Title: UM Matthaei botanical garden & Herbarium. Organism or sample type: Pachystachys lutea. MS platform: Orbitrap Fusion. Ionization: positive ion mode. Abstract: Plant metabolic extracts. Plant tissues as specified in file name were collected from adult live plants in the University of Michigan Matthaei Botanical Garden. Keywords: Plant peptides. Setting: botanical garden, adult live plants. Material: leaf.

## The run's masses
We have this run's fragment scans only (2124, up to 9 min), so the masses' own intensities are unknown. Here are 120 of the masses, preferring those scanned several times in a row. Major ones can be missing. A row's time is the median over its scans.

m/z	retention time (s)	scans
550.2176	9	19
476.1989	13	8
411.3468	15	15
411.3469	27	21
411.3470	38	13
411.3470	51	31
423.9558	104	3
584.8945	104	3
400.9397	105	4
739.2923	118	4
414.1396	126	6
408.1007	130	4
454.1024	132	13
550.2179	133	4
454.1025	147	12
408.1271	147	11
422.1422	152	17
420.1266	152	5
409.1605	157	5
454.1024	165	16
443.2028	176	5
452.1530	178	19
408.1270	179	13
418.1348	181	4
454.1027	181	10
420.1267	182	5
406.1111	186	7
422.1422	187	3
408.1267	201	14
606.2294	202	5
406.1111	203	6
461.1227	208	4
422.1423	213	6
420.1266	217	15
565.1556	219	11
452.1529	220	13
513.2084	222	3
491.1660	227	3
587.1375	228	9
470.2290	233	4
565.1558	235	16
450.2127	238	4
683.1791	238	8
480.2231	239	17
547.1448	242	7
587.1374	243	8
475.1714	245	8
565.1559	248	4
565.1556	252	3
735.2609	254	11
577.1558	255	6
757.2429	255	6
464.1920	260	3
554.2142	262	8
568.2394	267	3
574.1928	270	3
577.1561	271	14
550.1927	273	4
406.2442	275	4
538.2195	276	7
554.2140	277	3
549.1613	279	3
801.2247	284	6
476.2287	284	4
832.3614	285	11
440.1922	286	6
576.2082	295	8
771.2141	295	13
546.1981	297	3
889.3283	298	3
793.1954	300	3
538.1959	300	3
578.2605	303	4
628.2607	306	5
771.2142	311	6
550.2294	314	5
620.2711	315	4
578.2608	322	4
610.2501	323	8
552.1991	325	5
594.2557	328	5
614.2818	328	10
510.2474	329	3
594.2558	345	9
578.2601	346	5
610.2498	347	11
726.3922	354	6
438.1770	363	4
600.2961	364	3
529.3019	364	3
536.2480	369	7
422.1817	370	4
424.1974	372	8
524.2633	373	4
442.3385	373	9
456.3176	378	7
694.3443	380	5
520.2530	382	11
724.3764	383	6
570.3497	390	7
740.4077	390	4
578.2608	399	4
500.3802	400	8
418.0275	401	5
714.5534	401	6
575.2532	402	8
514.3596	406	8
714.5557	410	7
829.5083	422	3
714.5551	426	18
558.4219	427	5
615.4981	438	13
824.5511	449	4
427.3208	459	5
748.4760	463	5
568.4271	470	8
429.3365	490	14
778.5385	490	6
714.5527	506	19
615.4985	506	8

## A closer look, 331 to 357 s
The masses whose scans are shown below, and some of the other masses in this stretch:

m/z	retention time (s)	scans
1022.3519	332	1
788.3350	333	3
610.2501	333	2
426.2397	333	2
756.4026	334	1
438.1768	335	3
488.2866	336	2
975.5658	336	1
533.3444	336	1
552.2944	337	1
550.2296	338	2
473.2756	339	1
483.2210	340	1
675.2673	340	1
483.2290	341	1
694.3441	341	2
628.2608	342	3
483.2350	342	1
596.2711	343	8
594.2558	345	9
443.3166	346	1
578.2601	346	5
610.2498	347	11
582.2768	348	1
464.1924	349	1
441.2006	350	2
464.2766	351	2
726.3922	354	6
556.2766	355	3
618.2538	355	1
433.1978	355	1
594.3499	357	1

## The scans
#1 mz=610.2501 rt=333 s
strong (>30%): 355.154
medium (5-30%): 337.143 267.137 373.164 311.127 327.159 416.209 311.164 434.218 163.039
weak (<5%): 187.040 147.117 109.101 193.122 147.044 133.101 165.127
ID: The ion is C29H40NO13+. Confidence 0.97.
Annotated peaks:
- 109.101 = C8H13+
- 133.101 = C10H13+
- 147.044 = C9H7O2+
- 147.117 = C11H15+
- 163.039 = C9H7O3+
- 187.040 = C11H7O3+
- 193.122 = C12H17O2+
- 267.137 = C18H19O2+
- 311.127 = C19H19O4+
- 311.164 = C20H23O3+
- 327.159 = C20H23O4+
- 337.143 = C21H21O4+
- 355.154 = C21H23O5+
- 373.164 = C21H25O6+
- 416.209 = C23H30NO6+
- 434.218 = C23H32NO7+

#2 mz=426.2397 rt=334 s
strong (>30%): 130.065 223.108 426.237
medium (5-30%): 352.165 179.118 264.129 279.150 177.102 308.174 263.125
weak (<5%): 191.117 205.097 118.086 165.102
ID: Ion C24H32N3O4+, likely [M+H]+ of C24H31N3O4; structure open. Confidence 0.85.
Annotated peaks:
- 130.065 = C9H8N+
- 177.102 = C10H13N2O+
- 179.118 = C10H15N2O+
- 191.117 = C11H15N2O+
- 205.097 = C11H13N2O2+
- 223.108 = C11H15N2O3+
- 279.150 = C18H19N2O+
- 352.165 = C20H22N3O3+ (C4H10O lost)
- 426.237 = precursor

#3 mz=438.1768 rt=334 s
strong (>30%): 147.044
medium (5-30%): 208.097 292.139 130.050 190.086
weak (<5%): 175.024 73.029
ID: The ion is C21H28NO9+. Confidence 0.91.
Annotated peaks:
- 130.050 = C5H8NO3+
- 147.044 = C9H7O2+
- 190.086 = C11H12NO2+
- 208.097 = C11H14NO3+
- 292.139 = C12H22NO7+

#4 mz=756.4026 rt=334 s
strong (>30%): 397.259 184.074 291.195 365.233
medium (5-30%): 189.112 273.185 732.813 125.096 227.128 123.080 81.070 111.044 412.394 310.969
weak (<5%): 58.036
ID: Small ions: 125.096 C8H13O+, 111.044 C6H7O2+, 81.070 C6H9+.

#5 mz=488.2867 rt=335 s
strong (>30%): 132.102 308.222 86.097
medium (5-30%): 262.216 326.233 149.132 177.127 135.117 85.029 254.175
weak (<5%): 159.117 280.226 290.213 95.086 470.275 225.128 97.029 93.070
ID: The ion is C24H42NO9+. Confidence 0.94. Likely class: Carboxylic acids and derivatives.
Annotated peaks:
- 85.029 = C4H5O2+
- 86.097 = C5H12N+
- 132.102 = C6H14NO2+
- 135.117 = C10H15+
- 149.132 = C11H17+
- 177.127 = C12H17O+
- 254.175 = C14H24NO3+
- 262.216 = C17H28NO+
- 308.222 = C18H30NO3+
- 326.233 = C18H32NO4+

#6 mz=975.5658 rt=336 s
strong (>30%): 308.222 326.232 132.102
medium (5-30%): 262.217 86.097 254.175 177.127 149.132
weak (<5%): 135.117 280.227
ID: Tentative composition C48H83N2O18+. This ion alone may not settle the call. Confidence 0.80.
Annotated peaks:
- 86.097 = C5H12N+
- 132.102 = C6H14NO2+
- 135.117 = C10H15+
- 149.132 = C11H17+
- 177.127 = C12H17O+
- 254.175 = C14H24NO3+
- 262.217 = C17H28NO+
- 308.222 = C18H30NO3+
- 326.232 = C18H32NO4+

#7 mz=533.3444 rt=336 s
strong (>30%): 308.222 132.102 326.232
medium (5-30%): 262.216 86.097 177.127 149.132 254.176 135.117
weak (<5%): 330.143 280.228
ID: Tentative formulas, best first: C26H49N2O9+ 0.14. Small ions: 149.132 C11H17+, 135.117 C10H15+, 132.102 C6H14NO2+, 86.097 C5H12N+.

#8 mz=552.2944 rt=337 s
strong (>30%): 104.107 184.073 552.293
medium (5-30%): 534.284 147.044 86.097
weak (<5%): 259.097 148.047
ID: Tentative formulas, best first: C30H43NNaO7+ 0.15. Losses from the precursor: H2O to 534.284. Small ions: 104.107 C5H14NO+, 86.097 C5H12N+.

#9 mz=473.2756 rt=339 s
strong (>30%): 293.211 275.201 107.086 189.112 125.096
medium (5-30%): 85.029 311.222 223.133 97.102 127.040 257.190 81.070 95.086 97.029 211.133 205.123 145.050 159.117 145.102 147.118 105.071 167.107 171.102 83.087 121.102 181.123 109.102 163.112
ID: Tentative formulas, best first: C24H41O9+ 0.57. Assuming C24H41O9+: assigned ions: 311.222 C18H31O4+, 293.211 C18H29O3+, 275.201 C18H27O2+, 257.190 C18H25O+, 223.133 C13H19O3+, 211.133 C12H19O3+, 205.123 C13H17O2+, 189.112 C9H17O4+, 181.123 C11H17O2+, 171.102 C9H15O3+, 167.107 C10H15O2+, 163.112 C11H15O+, 159.117 C12H15+, 147.118 C11H15+, 145.102 C11H13+, 145.050 C6H9O4+, 127.040 C6H7O3+, 125.096 C8H13O+, 121.102 C9H13+, 109.102 C8H13+, 107.086 C8H11+, 105.071 C8H9+, 97.102 C7H13+, 97.029 C5H5O2+, 95.086 C7H11+, 85.029 C4H5O2+, 81.070 C6H9+. Losses from the precursor: C6H10O5 to 311.222, C6H12O6 to 293.211.

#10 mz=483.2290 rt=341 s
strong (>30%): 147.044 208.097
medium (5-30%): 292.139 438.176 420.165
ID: Tentative composition C30H31N2O4+. This ion alone may not settle the call. Confidence 0.51.
Annotated peaks:
- 147.044 = C9H7O2+
- 208.097 = C11H14NO3+

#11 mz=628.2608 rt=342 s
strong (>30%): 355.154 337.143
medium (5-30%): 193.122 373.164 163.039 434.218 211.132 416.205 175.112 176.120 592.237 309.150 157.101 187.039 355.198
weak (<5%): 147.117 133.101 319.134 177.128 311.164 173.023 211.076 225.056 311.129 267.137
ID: Tentative composition C29H42NO14+. Confidence 0.74.
Annotated peaks:
- 133.101 = C10H13+
- 147.117 = C11H15+
- 157.101 = C12H13+
- 163.039 = C9H7O3+
- 175.112 = C12H15O+
- 187.039 = C11H7O3+
- 193.122 = C12H17O2+
- 309.150 = C20H21O3+
- 337.143 = C21H21O4+
- 355.154 = C21H23O5+
- 373.164 = C21H25O6+
- 416.205 = C20H32O9+•
- 434.218 = C23H32NO7+

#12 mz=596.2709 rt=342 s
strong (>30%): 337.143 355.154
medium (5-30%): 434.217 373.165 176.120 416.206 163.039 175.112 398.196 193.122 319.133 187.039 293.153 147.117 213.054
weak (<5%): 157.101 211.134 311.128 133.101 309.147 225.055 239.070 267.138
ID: Ion C29H42NO12+, likely [M+H]+ of C29H41NO12; structure open. Confidence 0.76.
Annotated peaks:
- 133.101 = C10H13+
- 147.117 = C11H15+
- 157.101 = C12H13+
- 163.039 = C9H7O3+
- 175.112 = C12H15O+
- 176.120 = C12H16O+•
- 187.039 = C11H7O3+
- 193.122 = C12H17O2+
- 211.134 = C12H19O3+
- 213.054 = C13H9O3+
- 311.128 = C19H19O4+
- 319.133 = C21H19O3+
- 355.154 = C21H23O5+
- 373.165 = C21H25O6+
- 398.196 = C23H28NO5+
- 416.206 = C23H30NO6+
- 434.217 = C23H32NO7+

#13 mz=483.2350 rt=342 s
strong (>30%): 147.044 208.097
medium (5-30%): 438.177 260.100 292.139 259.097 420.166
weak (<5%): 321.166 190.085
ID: Tentative formulas, best first: C23H35N2O9+ 0.10. Losses from the precursor: C2H7N to 438.177.

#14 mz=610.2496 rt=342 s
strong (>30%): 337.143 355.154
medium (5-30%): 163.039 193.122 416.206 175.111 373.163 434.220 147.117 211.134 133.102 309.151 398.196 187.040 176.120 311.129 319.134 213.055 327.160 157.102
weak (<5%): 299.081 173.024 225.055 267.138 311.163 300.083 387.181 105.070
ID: Ion C29H40NO13+, likely [M+H]+ of C29H39NO13; structure open. Confidence 0.75.
Annotated peaks:
- 133.102 = C10H13+
- 147.117 = C11H15+
- 157.102 = C12H13+
- 163.039 = C9H7O3+
- 175.111 = C12H15O+
- 187.040 = C11H7O3+
- 193.122 = C12H17O2+
- 211.134 = C12H19O3+
- 213.055 = C13H9O3+
- 225.055 = C14H9O3+
- 267.138 = C18H19O2+
- 311.129 = C19H19O4+
- 319.134 = C21H19O3+
- 327.160 = C20H23O4+
- 337.143 = C21H21O4+
- 355.154 = C21H23O5+
- 398.196 = C23H28NO5+
- 416.206 = C23H30NO6+

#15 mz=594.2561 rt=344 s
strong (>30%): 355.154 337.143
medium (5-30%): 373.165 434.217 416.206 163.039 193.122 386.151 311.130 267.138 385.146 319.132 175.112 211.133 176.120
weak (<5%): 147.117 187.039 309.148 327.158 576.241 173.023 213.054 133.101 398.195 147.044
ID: The ion is C29H40NO12+. Confidence 0.91.
Annotated peaks:
- 147.117 = C11H15+
- 163.039 = C9H7O3+
- 175.112 = C12H15O+
- 187.039 = C11H7O3+
- 193.122 = C12H17O2+
- 211.133 = C12H19O3+
- 267.138 = C18H19O2+
- 309.148 = C20H21O3+
- 319.132 = C21H19O3+
- 327.158 = C20H23O4+
- 337.143 = C21H21O4+
- 355.154 = C21H23O5+
- 373.165 = C21H25O6+
- 416.206 = C23H30NO6+
- 434.217 = C23H32NO7+

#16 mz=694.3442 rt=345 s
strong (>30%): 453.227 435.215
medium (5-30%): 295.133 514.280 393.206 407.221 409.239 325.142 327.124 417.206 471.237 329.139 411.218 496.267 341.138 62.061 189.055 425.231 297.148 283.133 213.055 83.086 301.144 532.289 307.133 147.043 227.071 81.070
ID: Ion C35H52NO13+, likely [M+NH4]+ of C35H48O13; structure open. Confidence 0.79.
Annotated peaks:
- 81.070 = C6H9+
- 83.086 = C6H11+
- 147.043 = C9H7O2+
- 189.055 = C11H9O3+
- 213.055 = C13H9O3+
- 227.071 = C14H11O3+
- 283.133 = C18H19O3+
- 295.133 = C19H19O3+
- 297.148 = C19H21O3+
- 301.144 = C18H21O4+
- 307.133 = C20H19O3+
- 327.124 = C19H19O5+
- 329.139 = C19H21O5+
- 341.138 = C20H21O5+
- 393.206 = C25H29O4+
- 407.221 = C26H31O4+
- 409.239 = C26H33O4+
- 411.218 = C25H31O5+
- 453.227 = C27H33O6+
- 471.237 = C27H35O7+
- 496.267 = C26H40O9+•
- 514.280 = C29H40NO7+

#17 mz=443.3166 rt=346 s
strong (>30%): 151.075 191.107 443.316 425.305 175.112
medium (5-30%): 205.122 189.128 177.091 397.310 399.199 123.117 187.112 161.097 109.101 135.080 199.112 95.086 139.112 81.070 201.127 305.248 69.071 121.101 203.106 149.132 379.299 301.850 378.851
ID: The ion is C28H43O4+. Confidence 0.99. Likely class: Prenol lipids.
Annotated peaks:
- 69.071 = C5H9+
- 81.070 = C6H9+
- 95.086 = C7H11+
- 109.101 = C8H13+
- 121.101 = C9H13+
- 123.117 = C9H15+
- 135.080 = C9H11O+
- 139.112 = C9H15O+
- 149.132 = C11H17+
- 151.075 = C9H11O2+
- 161.097 = C11H13O+
- 175.112 = C12H15O+
- 177.091 = C11H13O2+
- 187.112 = C13H15O+
- 189.128 = C13H17O+
- 191.107 = C12H15O2+
- 199.112 = C14H15O+
- 201.127 = C14H17O+
- 205.122 = C13H17O2+
- 305.248 = C20H33O2+
- 379.299 = C27H39O+ (CH2O2 + H2O lost)
- 397.310 = C27H41O2+ (CH2O2 lost)
- 425.305 = C28H41O3+ (H2O lost)
- 443.316 = precursor

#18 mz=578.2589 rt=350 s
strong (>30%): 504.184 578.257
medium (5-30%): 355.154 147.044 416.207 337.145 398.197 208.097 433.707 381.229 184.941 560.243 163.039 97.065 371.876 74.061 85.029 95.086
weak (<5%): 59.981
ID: Tentative composition C29H40NO11+. This ion alone may not settle the call.

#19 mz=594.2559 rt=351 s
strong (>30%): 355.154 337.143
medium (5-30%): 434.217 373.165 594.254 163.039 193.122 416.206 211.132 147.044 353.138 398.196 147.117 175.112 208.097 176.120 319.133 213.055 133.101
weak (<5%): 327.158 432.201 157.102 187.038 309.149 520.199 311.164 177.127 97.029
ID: The ion is C29H40NO12+. Confidence 0.91.
Annotated peaks:
- 133.101 = C10H13+
- 147.044 = C9H7O2+
- 147.117 = C11H15+
- 157.102 = C12H13+
- 163.039 = C9H7O3+
- 175.112 = C12H15O+
- 187.038 = C11H7O3+
- 193.122 = C12H17O2+
- 208.097 = C11H14NO3+
- 211.132 = C12H19O3+
- 213.055 = C13H9O3+
- 309.149 = C20H21O3+
- 319.133 = C21H19O3+
- 337.143 = C21H21O4+
- 353.138 = C21H21O5+
- 355.154 = C21H23O5+
- 373.165 = C21H25O6+
- 398.196 = C23H28NO5+
- 416.206 = C23H30NO6+
- 432.201 = C23H30NO7+
- 434.217 = C23H32NO7+
- 594.254 = precursor

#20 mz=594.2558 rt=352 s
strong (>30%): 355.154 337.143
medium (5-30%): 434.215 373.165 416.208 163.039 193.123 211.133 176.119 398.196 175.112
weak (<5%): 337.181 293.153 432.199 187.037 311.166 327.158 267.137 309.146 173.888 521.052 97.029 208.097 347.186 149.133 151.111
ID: The ion is C29H40NO12+. Confidence 0.91.
Annotated peaks:
- 163.039 = C9H7O3+
- 175.112 = C12H15O+
- 193.123 = C12H17O2+
- 211.133 = C12H19O3+
- 293.153 = C20H21O2+
- 337.143 = C21H21O4+
- 337.181 = C22H25O3+
- 355.154 = C21H23O5+
- 373.165 = C21H25O6+
- 398.196 = C23H28NO5+
- 416.208 = C23H30NO6+
- 434.215 = C20H34O10+•

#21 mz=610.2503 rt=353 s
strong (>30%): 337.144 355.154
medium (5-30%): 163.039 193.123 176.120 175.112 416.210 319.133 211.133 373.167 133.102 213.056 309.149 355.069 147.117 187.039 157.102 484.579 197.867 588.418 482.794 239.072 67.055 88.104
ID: The ion is C29H40NO13+. Confidence 0.93.
Annotated peaks:
- 67.055 = C5H7+
- 133.102 = C10H13+
- 147.117 = C11H15+
- 157.102 = C12H13+
- 163.039 = C9H7O3+
- 175.112 = C12H15O+
- 176.120 = C12H16O+•
- 187.039 = C11H7O3+
- 193.123 = C12H17O2+
- 211.133 = C12H19O3+
- 309.149 = C20H21O3+
- 319.133 = C21H19O3+
- 337.144 = C21H21O4+
- 355.154 = C21H23O5+
- 373.167 = C21H25O6+

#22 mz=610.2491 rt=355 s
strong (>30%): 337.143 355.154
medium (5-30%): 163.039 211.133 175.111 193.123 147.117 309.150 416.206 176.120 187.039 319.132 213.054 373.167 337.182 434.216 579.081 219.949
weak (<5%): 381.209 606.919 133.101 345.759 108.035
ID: The ion is C29H40NO13+. Confidence 0.93.
Annotated peaks:
- 133.101 = C10H13+
- 147.117 = C11H15+
- 163.039 = C9H7O3+
- 175.111 = C12H15O+
- 187.039 = C11H7O3+
- 193.123 = C12H17O2+
- 211.133 = C12H19O3+
- 213.054 = C13H9O3+
- 309.150 = C20H21O3+
- 319.132 = C21H19O3+
- 337.143 = C21H21O4+
- 337.182 = C22H25O3+
- 355.154 = C21H23O5+
- 416.206 = C23H30NO6+
- 434.216 = C23H32NO7+

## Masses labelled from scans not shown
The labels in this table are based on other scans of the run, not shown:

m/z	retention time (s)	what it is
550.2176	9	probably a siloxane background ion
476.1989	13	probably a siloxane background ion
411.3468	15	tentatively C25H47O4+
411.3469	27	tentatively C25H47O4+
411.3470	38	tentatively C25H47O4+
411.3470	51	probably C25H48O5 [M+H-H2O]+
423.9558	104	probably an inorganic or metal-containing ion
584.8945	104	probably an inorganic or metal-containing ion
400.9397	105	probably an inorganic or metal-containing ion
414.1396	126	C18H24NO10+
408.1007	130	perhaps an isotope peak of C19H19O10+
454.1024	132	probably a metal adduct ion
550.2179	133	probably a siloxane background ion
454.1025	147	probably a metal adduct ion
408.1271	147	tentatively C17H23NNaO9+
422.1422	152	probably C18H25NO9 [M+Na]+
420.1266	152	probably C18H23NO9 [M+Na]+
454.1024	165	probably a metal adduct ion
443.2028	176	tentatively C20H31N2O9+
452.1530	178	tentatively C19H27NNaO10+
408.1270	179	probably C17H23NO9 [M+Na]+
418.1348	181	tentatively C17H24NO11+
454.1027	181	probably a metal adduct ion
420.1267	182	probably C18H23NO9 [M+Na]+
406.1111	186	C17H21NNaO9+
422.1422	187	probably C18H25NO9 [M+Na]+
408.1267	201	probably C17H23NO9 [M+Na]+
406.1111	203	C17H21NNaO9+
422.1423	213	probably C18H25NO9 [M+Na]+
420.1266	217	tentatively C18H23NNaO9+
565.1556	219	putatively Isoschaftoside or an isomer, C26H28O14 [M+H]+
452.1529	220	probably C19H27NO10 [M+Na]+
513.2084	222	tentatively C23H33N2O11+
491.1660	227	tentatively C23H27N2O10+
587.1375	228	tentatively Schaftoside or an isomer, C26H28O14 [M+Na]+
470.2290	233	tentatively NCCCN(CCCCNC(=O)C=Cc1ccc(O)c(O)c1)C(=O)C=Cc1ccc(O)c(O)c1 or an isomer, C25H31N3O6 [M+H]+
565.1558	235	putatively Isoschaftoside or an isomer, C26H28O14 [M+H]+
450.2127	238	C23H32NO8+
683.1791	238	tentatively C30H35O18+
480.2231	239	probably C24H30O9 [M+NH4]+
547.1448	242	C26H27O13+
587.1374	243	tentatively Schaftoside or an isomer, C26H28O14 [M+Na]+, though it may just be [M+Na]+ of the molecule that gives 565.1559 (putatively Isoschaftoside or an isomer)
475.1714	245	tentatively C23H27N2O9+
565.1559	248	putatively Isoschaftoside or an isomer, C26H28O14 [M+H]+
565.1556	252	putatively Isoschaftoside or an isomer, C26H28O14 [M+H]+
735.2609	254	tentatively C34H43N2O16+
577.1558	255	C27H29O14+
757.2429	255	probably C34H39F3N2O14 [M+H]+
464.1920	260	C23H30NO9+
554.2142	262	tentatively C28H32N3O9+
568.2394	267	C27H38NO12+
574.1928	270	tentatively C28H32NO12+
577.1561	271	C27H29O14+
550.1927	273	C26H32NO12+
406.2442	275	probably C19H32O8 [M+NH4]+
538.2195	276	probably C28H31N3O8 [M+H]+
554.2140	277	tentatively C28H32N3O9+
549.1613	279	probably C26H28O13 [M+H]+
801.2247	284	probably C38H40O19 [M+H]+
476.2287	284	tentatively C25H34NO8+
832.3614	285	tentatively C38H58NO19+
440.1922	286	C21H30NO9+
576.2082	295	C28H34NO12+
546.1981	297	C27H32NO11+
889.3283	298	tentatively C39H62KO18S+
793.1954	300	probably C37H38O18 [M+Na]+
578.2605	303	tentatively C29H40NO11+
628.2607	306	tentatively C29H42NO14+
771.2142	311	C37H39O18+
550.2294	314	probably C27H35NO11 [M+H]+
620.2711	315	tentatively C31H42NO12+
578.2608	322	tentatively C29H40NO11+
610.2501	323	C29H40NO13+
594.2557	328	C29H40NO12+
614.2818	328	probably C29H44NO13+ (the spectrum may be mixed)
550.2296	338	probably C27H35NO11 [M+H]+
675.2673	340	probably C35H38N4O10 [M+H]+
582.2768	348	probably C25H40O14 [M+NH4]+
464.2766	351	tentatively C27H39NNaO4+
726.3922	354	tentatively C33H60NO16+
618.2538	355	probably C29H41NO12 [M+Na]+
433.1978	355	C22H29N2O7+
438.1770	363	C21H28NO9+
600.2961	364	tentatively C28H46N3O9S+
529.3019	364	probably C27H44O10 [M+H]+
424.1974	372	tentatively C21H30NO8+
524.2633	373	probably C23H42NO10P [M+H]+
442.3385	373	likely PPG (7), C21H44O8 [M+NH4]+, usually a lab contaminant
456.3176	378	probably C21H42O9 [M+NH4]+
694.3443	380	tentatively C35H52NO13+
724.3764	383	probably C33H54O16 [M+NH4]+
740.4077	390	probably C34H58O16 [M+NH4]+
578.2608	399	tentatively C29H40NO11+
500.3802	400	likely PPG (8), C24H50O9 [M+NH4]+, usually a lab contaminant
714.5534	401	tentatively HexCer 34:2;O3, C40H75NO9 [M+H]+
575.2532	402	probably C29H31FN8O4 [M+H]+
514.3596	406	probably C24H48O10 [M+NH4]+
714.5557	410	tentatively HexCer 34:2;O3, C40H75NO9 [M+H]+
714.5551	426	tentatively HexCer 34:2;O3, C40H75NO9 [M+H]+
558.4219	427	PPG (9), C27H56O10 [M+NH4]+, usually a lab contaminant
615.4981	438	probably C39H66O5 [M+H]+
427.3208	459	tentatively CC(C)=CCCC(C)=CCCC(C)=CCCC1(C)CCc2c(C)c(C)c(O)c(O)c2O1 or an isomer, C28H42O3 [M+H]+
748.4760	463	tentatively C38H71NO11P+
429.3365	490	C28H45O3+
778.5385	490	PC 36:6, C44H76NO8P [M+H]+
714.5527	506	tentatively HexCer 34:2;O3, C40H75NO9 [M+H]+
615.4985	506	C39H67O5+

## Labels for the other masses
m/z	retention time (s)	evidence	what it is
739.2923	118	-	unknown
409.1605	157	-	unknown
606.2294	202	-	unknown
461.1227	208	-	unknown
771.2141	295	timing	probably [M+H]+ of the molecule that gives 793.1954 (C37H38O18)
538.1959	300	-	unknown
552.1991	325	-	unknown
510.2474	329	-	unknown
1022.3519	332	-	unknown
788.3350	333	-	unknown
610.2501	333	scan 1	C29H40NO13+
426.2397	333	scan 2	probably C24H31N3O4 [M+H]+
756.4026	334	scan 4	unknown
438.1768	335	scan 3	C21H28NO9+
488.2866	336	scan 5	C24H42NO9+
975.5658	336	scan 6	tentatively C48H83N2O18+
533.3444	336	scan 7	unknown
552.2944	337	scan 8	unknown
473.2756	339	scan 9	unknown
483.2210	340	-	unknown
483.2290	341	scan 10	tentatively C30H31N2O4+
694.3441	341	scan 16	probably C35H48O13 [M+NH4]+
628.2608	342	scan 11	tentatively C29H42NO14+
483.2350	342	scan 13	unknown
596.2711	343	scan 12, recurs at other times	probably C29H41NO12 [M+H]+ (perhaps background, or a peak's tail)
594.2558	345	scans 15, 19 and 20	C29H40NO12+
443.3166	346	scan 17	C28H43O4+
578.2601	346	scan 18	tentatively C29H40NO11+
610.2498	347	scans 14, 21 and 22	probably C29H39NO13 [M+H]+
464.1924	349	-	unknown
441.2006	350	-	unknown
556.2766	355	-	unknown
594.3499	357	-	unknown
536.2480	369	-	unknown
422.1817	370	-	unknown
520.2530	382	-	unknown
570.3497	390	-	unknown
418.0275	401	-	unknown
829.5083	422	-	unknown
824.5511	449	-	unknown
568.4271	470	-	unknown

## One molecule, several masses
- At 300 s, 2 masses probably come from one molecule, C37H38O18: 793.1954 [M+Na]+ and 771.2141 [M+H]+.